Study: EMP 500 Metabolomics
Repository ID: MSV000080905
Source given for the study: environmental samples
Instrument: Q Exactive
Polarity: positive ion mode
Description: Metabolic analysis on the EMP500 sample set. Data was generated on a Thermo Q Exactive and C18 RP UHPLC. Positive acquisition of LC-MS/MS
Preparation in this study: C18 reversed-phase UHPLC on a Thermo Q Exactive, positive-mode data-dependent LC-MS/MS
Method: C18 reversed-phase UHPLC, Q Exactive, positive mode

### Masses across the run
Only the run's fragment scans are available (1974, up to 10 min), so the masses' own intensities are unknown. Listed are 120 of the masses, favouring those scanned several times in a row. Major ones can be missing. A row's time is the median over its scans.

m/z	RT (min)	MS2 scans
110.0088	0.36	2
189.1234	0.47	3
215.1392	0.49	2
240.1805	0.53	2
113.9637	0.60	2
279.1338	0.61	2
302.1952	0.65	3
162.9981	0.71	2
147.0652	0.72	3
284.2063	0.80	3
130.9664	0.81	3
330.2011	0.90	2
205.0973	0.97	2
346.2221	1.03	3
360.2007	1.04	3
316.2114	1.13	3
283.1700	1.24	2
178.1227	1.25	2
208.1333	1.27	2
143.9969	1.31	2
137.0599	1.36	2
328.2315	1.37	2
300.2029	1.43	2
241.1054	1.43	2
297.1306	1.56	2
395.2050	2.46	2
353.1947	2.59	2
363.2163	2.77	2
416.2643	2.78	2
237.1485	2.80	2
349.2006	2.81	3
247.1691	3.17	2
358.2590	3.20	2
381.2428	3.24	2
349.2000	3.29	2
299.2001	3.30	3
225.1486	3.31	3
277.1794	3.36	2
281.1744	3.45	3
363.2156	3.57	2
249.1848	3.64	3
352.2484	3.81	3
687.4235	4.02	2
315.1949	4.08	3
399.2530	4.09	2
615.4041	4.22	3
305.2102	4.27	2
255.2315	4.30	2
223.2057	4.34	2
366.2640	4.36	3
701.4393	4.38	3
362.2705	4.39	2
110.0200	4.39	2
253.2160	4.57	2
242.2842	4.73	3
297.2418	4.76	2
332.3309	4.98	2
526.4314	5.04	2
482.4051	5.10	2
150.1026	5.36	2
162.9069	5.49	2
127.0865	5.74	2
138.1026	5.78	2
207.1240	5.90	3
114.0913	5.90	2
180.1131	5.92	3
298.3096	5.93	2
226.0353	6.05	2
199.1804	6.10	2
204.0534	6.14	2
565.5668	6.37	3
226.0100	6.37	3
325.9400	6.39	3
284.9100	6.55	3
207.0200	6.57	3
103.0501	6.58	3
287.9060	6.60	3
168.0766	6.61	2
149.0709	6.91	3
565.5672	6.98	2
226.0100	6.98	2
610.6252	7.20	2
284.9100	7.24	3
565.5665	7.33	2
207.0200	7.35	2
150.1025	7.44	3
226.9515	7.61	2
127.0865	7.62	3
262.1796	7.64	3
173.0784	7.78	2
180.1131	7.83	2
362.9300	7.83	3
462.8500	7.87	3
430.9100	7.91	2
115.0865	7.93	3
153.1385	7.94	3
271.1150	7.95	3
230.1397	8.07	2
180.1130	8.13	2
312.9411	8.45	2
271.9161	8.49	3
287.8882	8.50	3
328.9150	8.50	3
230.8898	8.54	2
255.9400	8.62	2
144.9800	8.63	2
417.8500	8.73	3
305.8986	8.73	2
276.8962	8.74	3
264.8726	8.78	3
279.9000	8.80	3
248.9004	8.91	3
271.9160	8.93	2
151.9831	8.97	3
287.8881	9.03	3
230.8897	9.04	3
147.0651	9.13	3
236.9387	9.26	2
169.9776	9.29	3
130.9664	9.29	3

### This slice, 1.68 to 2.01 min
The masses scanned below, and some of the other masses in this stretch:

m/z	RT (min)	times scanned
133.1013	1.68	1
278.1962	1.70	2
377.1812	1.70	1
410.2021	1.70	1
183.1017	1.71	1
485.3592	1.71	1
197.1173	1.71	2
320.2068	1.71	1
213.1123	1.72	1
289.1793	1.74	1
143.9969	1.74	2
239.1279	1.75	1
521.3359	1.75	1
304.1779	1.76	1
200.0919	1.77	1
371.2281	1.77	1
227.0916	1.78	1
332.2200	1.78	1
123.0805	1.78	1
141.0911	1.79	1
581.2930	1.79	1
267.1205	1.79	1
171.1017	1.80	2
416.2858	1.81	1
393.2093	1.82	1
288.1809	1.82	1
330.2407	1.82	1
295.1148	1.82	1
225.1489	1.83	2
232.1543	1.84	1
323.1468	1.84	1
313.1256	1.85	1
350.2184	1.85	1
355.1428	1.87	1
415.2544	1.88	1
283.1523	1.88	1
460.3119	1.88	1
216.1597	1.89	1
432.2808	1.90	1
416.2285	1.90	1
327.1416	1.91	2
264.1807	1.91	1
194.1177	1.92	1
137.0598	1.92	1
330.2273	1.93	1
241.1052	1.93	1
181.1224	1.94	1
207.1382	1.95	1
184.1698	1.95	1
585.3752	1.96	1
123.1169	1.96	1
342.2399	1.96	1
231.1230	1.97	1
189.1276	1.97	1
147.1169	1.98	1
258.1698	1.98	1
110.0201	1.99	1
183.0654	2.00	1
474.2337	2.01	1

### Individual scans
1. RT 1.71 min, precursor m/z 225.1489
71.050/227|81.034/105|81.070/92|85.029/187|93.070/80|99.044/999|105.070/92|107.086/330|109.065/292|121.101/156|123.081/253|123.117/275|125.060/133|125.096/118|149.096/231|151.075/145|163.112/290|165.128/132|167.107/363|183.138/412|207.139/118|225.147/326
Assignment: Assigned product ions: 183.138 C11H19O2+, 167.107 C10H15O2+, 107.086 C8H11+, 99.044 C5H7O2+. Ion formula C13H21O3+; adduct and structure open.

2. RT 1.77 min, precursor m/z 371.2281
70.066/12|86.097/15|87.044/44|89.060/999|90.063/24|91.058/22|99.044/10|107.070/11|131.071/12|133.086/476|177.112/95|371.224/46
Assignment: Assigned ions: 177.112 C8H17O4+, 133.086 C6H13O3+, 89.060 C4H9O2+. [M+H]+ of C16H34O9, probably Octaethylene glycol, OCCOCCOCCOCCOCCOCCOCCOCCO. Likely class: Organooxygen compounds.
Ranked candidates for C16H34O9 [M+H]+:
  Octaethylene glycol, OCCOCCOCCOCCOCCOCCOCCOCCO (0.73)
  other (0.27)

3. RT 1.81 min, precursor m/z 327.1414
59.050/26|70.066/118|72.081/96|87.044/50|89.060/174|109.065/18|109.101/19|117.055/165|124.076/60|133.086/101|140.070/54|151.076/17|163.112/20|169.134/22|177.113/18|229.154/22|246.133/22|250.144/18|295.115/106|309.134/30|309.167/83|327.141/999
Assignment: Losses from the precursor: CH4O to 295.115. By mass alone: 117.055 C5H9O3+, 89.060 C4H9O2+, 87.044 C4H7O2+, 72.081 C4H10N+, 70.066 C4H8N+. Formula candidates: C11H23N2O9+ 0.15.

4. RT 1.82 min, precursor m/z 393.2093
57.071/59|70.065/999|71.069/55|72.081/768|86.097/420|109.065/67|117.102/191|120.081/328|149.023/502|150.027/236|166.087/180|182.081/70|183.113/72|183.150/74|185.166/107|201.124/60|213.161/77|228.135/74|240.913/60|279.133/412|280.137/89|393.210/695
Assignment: Elutes with scan 2, and together they fit one molecule, C16H34O9, as [M+H]+ there and [M+Na]+ here. Without that clue: By mass alone: 120.081 C8H10N+, 117.102 C5H13N2O+, 86.097 C5H12N+, 72.081 C4H10N+, 70.065 C4H8N+.

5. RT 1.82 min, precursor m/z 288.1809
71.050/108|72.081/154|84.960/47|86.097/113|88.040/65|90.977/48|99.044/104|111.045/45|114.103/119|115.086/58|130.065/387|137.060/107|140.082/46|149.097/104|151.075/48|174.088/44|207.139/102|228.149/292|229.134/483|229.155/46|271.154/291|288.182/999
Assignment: Losses from the precursor: NH3 to 271.154. Ion formula C14H26NO5+; adduct and structure open. A better scan would help confirm this.

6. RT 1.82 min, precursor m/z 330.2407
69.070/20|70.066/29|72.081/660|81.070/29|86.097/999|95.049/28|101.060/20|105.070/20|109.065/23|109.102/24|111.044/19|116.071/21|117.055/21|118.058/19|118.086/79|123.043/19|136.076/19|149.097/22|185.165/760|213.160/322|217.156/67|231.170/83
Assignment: Ion C16H32N3O4+, likely [M+H]+ of C16H31N3O4; structure open.
Ranked candidates for C16H31N3O4 [M+H]+:
  Leu-Val-Val, CC(C)CC(N)C(=O)NC(C(=O)NC(C(=O)O)C(C)C)C(C)C (0.11)
  Ile-Val-Val, CCC(C)C(N)C(=O)NC(C(=O)NC(C(=O)O)C(C)C)C(C)C (0.05)
  Val-Ile-Val, CCC(C)C(NC(=O)C(N)C(C)C)C(=O)NC(C(=O)O)C(C)C (0.05)
  Val-Leu-Val, CC(C)CC(NC(=O)C(N)C(C)C)C(=O)NC(C(=O)O)C(C)C (0.03)
  other (0.76)

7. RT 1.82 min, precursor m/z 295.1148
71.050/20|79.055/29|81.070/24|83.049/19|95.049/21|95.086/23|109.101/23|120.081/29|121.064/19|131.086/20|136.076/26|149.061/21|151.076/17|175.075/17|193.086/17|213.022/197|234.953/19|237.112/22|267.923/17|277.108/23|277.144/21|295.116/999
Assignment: By mass alone: 120.081 C8H10N+, 109.101 C8H13+, 95.086 C7H11+, 81.070 C6H9+, 79.055 C6H7+.

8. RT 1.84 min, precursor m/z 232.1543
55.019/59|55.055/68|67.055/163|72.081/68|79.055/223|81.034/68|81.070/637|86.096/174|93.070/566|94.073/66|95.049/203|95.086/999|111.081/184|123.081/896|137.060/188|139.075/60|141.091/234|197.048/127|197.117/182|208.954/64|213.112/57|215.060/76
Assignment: Ion C11H22NO4+, likely [M+NH4]+ of C11H18O4; structure open.

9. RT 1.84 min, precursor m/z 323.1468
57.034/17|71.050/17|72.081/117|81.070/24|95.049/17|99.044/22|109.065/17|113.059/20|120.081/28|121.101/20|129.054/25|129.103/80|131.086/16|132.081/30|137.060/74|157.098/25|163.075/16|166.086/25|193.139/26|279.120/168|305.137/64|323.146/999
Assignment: Losses from the precursor: H2O to 305.137. By mass alone: 132.081 C9H10N+, 120.081 C8H10N+, 99.044 C5H7O2+, 81.070 C6H9+, 72.081 C4H10N+.

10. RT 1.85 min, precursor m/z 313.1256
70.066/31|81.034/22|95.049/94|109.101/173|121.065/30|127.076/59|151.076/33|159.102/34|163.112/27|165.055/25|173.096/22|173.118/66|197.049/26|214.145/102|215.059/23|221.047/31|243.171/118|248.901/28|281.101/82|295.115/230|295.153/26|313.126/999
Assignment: Losses from the precursor: H2O to 295.115, CH4O to 281.101. By mass alone: 159.102 C8H15O3+, 121.065 C8H9O+, 109.101 C8H13+, 81.034 C5H5O+, 70.066 C4H8N+.

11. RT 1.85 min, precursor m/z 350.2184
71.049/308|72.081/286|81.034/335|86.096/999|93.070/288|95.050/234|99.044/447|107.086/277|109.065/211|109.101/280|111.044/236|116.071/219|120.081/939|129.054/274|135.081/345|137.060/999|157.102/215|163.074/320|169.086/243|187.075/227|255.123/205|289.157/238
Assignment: Best ion formula, uncertain: C16H32NO7+. This ion alone may not settle the call.

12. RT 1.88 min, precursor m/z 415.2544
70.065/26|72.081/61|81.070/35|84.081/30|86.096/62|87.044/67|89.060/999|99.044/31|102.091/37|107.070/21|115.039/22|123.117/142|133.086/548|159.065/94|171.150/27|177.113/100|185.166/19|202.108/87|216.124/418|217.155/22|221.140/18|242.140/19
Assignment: Fragment formulas: 177.113 C8H17O4+, 159.065 C7H11O4+, 133.086 C6H13O3+, 123.117 C9H15+, 89.060 C4H9O2+, 87.044 C4H7O2+. [M+H]+ of C18H38O10, probably Nonaethylene glycol, OCCOCCOCCOCCOCCOCCOCCOCCOCCO.
Ranked candidates for C18H38O10 [M+H]+:
  Nonaethylene glycol, OCCOCCOCCOCCOCCOCCOCCOCCOCCO (0.86)
  other (0.14)

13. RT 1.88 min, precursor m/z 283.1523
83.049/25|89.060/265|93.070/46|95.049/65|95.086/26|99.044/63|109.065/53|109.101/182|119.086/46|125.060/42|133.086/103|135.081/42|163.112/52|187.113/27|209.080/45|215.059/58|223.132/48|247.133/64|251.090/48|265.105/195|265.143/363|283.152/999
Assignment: Losses from the precursor: H2O to 265.143, C2H4O2 to 223.132. By mass alone: 119.086 C9H11+, 109.101 C8H13+, 95.086 C7H11+, 93.070 C7H9+, 89.060 C4H9O2+.

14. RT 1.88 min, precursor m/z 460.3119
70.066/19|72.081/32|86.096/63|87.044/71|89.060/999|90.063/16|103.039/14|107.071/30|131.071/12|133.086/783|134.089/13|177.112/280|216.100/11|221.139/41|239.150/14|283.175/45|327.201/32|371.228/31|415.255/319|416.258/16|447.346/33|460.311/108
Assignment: Losses from the precursor: C2H7N to 415.255. Tentatively PEG-10EO, CCOCCOCCOCCOCCOCCOCCOCCOCCOCCO (C20H42O10, [M+NH4]+). Likely class: Organooxygen compounds.
Ranked candidates for C20H42O10 [M+NH4]+:
  PEG-10EO, CCOCCOCCOCCOCCOCCOCCOCCOCCOCCO (0.55)
  other (0.45)

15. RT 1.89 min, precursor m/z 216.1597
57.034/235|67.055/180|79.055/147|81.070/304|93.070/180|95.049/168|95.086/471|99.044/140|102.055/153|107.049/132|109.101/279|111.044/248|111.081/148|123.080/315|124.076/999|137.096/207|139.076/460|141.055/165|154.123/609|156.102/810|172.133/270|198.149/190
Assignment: Losses from the precursor: H2O to 198.149. Ion formula C11H22NO3+; adduct and structure open.

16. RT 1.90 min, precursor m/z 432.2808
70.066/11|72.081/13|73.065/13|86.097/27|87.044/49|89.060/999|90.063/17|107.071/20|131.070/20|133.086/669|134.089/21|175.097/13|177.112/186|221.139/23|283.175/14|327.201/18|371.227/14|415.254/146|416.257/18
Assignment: Comes out with scan 12, and the two masses fit one molecule, C18H38O10, as [M+H]+ there and [M+NH4]+ here. Losses from the precursor: NH3 to 415.254. Fragment formulas: 415.254 C18H39O10+, 177.112 C8H17O4+, 133.086 C6H13O3+, 89.060 C4H9O2+, 87.044 C4H7O2+. [M+NH4]+ of C18H38O10, probably Nonaethylene glycol, OCCOCCOCCOCCOCCOCCOCCOCCOCCO. Likely class: Organooxygen compounds.
Ranked candidates for C18H38O10 [M+NH4]+:
  Nonaethylene glycol, OCCOCCOCCOCCOCCOCCOCCOCCOCCO (0.88)
  other (0.12)

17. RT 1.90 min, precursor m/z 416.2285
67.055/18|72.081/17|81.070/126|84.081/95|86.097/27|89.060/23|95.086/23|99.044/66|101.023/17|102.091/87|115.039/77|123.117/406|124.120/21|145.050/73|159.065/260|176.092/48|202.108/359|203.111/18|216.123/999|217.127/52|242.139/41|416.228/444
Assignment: Ion C20H34NO8+, likely [M+H]+ of C20H33NO8; structure open.

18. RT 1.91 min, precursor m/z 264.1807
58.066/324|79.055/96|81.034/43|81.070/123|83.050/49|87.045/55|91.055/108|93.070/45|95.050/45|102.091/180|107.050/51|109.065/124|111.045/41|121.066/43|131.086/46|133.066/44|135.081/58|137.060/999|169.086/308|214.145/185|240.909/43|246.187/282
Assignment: Assigned product ions: 214.145 C11H20NO3+, 169.086 C9H13O3+, 137.060 C8H9O2+, 58.066 C3H8N+. Best ion formula, uncertain: C12H26NO5+.

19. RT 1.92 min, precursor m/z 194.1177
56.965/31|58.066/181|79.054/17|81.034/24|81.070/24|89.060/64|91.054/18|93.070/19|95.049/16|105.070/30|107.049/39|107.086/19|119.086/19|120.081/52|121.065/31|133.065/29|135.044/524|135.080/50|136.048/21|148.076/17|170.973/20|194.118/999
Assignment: Ion formula C11H16NO2+; adduct and structure open.

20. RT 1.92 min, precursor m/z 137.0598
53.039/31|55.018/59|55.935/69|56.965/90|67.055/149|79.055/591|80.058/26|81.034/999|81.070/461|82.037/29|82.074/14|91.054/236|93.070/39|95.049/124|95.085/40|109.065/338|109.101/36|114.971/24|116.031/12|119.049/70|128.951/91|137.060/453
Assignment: Assigned product ions: 81.034 C5H5O+, 79.055 C6H7+. Ion formula C8H9O2+; adduct and structure open.

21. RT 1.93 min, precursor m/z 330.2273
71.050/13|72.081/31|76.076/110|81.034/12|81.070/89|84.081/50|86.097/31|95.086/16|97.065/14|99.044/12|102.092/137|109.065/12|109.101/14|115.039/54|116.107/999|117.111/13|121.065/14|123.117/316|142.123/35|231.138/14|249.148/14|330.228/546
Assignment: Assigned product ions: 123.117 C9H15+, 116.107 C6H14NO+, 102.092 C5H12NO+. Ion C17H32NO5+, likely [M+H]+ of C17H31NO5; structure open. Likely class: Fatty Acyls.
Ranked candidates for C17H31NO5 [M+H]+:
  COCCN1C(C)(C)CC(OC(=O)CCCC(=O)O)CC1(C)C (in silico) (0.09)
  COCCN1C(C)(C)CC(OC(=O)CCC(=O)OC)CC1(C)C (in silico) (0.06)
  other (0.85)

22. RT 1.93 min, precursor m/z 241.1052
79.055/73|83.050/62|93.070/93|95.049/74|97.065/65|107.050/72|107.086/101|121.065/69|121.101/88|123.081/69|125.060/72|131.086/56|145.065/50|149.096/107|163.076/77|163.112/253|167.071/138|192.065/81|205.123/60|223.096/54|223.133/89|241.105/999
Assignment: Losses from the precursor: H2O to 223.096. By mass alone: 131.086 C10H11+, 121.101 C9H13+, 93.070 C7H9+, 83.050 C5H7O+, 79.055 C6H7+.

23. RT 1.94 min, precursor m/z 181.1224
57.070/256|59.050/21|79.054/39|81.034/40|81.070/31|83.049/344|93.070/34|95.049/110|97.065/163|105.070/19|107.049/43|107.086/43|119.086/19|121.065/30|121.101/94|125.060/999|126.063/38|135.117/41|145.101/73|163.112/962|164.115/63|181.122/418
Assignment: Ion formula C11H17O2+; adduct and structure open.

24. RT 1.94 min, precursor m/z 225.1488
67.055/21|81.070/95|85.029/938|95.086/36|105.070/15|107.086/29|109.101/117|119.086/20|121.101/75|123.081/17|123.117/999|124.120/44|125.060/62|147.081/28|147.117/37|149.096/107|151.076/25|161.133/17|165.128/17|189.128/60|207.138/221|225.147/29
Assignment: Peaks explained: 207.138 C13H19O2+, 123.117 C9H15+, 109.101 C8H13+, 85.029 C4H5O2+. Ion formula C13H21O3+; adduct and structure open.

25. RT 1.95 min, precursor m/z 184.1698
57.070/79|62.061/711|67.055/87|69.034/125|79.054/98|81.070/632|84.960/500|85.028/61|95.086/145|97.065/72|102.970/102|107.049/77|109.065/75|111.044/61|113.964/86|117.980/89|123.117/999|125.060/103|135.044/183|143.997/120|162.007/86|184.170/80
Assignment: Ion formula C11H22NO+; adduct and structure open.

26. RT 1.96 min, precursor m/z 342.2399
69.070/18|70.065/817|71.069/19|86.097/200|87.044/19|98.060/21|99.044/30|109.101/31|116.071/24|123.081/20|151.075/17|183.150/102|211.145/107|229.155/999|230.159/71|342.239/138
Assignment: Assigned ions: 229.155 C11H21N2O3+, 70.065 C4H8N+. [M+H]+ of diprotin A (C17H31N3O4); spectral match. CCC(C)C(N)C(=O)N1CCCC1C(=O)NC(C(=O)O)C(C)CC Isomers are not excluded.

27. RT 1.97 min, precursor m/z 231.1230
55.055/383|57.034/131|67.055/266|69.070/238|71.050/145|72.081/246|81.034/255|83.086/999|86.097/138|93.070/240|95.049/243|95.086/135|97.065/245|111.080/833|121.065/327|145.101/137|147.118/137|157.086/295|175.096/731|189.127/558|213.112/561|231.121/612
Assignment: Formula C11H18O5 ([M+H]+), rings plus double bonds: 3. No structure assigned.

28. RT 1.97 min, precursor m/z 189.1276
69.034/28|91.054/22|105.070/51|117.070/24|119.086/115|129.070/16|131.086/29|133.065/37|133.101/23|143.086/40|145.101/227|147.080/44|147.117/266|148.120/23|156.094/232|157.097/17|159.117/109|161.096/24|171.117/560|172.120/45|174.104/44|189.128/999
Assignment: Ion formula C13H17O+; adduct and structure open.

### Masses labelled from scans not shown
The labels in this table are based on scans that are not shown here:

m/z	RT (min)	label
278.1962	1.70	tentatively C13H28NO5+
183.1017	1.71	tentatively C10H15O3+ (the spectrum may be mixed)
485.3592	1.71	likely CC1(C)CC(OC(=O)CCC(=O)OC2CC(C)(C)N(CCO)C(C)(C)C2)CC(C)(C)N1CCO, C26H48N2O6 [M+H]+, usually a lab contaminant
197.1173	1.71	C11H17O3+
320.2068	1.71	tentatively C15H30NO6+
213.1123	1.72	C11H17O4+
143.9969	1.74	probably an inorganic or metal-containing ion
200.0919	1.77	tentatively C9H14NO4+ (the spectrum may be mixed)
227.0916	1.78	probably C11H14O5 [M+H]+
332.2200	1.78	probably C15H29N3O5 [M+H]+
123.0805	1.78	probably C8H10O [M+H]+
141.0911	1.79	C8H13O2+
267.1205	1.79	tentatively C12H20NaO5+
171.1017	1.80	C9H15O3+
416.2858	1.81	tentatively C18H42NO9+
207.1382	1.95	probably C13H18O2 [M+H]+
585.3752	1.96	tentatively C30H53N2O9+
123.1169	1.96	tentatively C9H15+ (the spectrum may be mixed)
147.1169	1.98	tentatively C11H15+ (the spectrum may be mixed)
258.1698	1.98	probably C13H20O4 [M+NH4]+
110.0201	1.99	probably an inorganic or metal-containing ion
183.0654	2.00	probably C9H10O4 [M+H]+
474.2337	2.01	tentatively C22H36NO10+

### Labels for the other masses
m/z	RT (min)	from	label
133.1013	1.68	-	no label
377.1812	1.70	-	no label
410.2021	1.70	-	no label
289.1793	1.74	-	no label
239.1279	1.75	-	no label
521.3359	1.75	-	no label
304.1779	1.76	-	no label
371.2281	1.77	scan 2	likely Octaethylene glycol, C16H34O9 [M+H]+, usually a lab contaminant
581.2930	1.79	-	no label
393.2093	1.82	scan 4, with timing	probably [M+Na]+ of the molecule that gives 371.2281 (likely Octaethylene glycol), usually a lab contaminant
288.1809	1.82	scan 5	probably C14H26NO5+
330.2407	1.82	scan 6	probably C16H31N3O4 [M+H]+
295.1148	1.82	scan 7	no label
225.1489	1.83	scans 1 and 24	C13H21O3+
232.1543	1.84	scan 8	probably C11H18O4 [M+NH4]+
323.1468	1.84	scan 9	no label
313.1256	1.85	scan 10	no label
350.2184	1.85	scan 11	tentatively C16H32NO7+
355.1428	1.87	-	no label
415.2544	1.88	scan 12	likely Nonaethylene glycol, C18H38O10 [M+H]+, usually a lab contaminant
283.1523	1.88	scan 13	no label
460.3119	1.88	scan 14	tentatively PEG-10EO, C20H42O10 [M+NH4]+, usually a lab contaminant
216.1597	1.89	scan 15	C11H22NO3+
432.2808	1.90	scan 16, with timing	probably [M+NH4]+ of the molecule that gives 415.2544 (likely Nonaethylene glycol), usually a lab contaminant
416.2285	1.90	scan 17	probably C20H33NO8 [M+H]+
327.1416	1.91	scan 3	no label
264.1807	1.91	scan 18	tentatively C12H26NO5+
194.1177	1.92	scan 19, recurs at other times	C11H16NO2+ (perhaps background, or a peak's tail)
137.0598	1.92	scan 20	C8H9O2+
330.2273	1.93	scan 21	probably C17H31NO5 [M+H]+
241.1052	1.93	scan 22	no label
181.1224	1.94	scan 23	C11H17O2+
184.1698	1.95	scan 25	C11H22NO+
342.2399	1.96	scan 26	putatively diprotin A or an isomer, C17H31N3O4 [M+H]+
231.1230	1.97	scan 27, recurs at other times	probably C11H18O5 [M+H]+ (perhaps background, or a peak's tail)
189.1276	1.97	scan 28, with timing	probably [M+H-H2O]+ of the molecule that gives 207.1382 (C13H18O2)

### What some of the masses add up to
- At 1.77 min, 2 masses probably come from one molecule, likely Octaethylene glycol (C16H34O9), usually a lab contaminant: 371.2281 [M+H]+ and 393.2093 [M+Na]+.
- At 1.88 min, 2 masses probably come from one molecule, likely Nonaethylene glycol (C18H38O10), usually a lab contaminant: 415.2544 [M+H]+ and 432.2808 [M+NH4]+.
- At 1.95 min, 2 masses probably come from one molecule, C13H18O2: 207.1382 [M+H]+ and 189.1276 [M+H-H2O]+.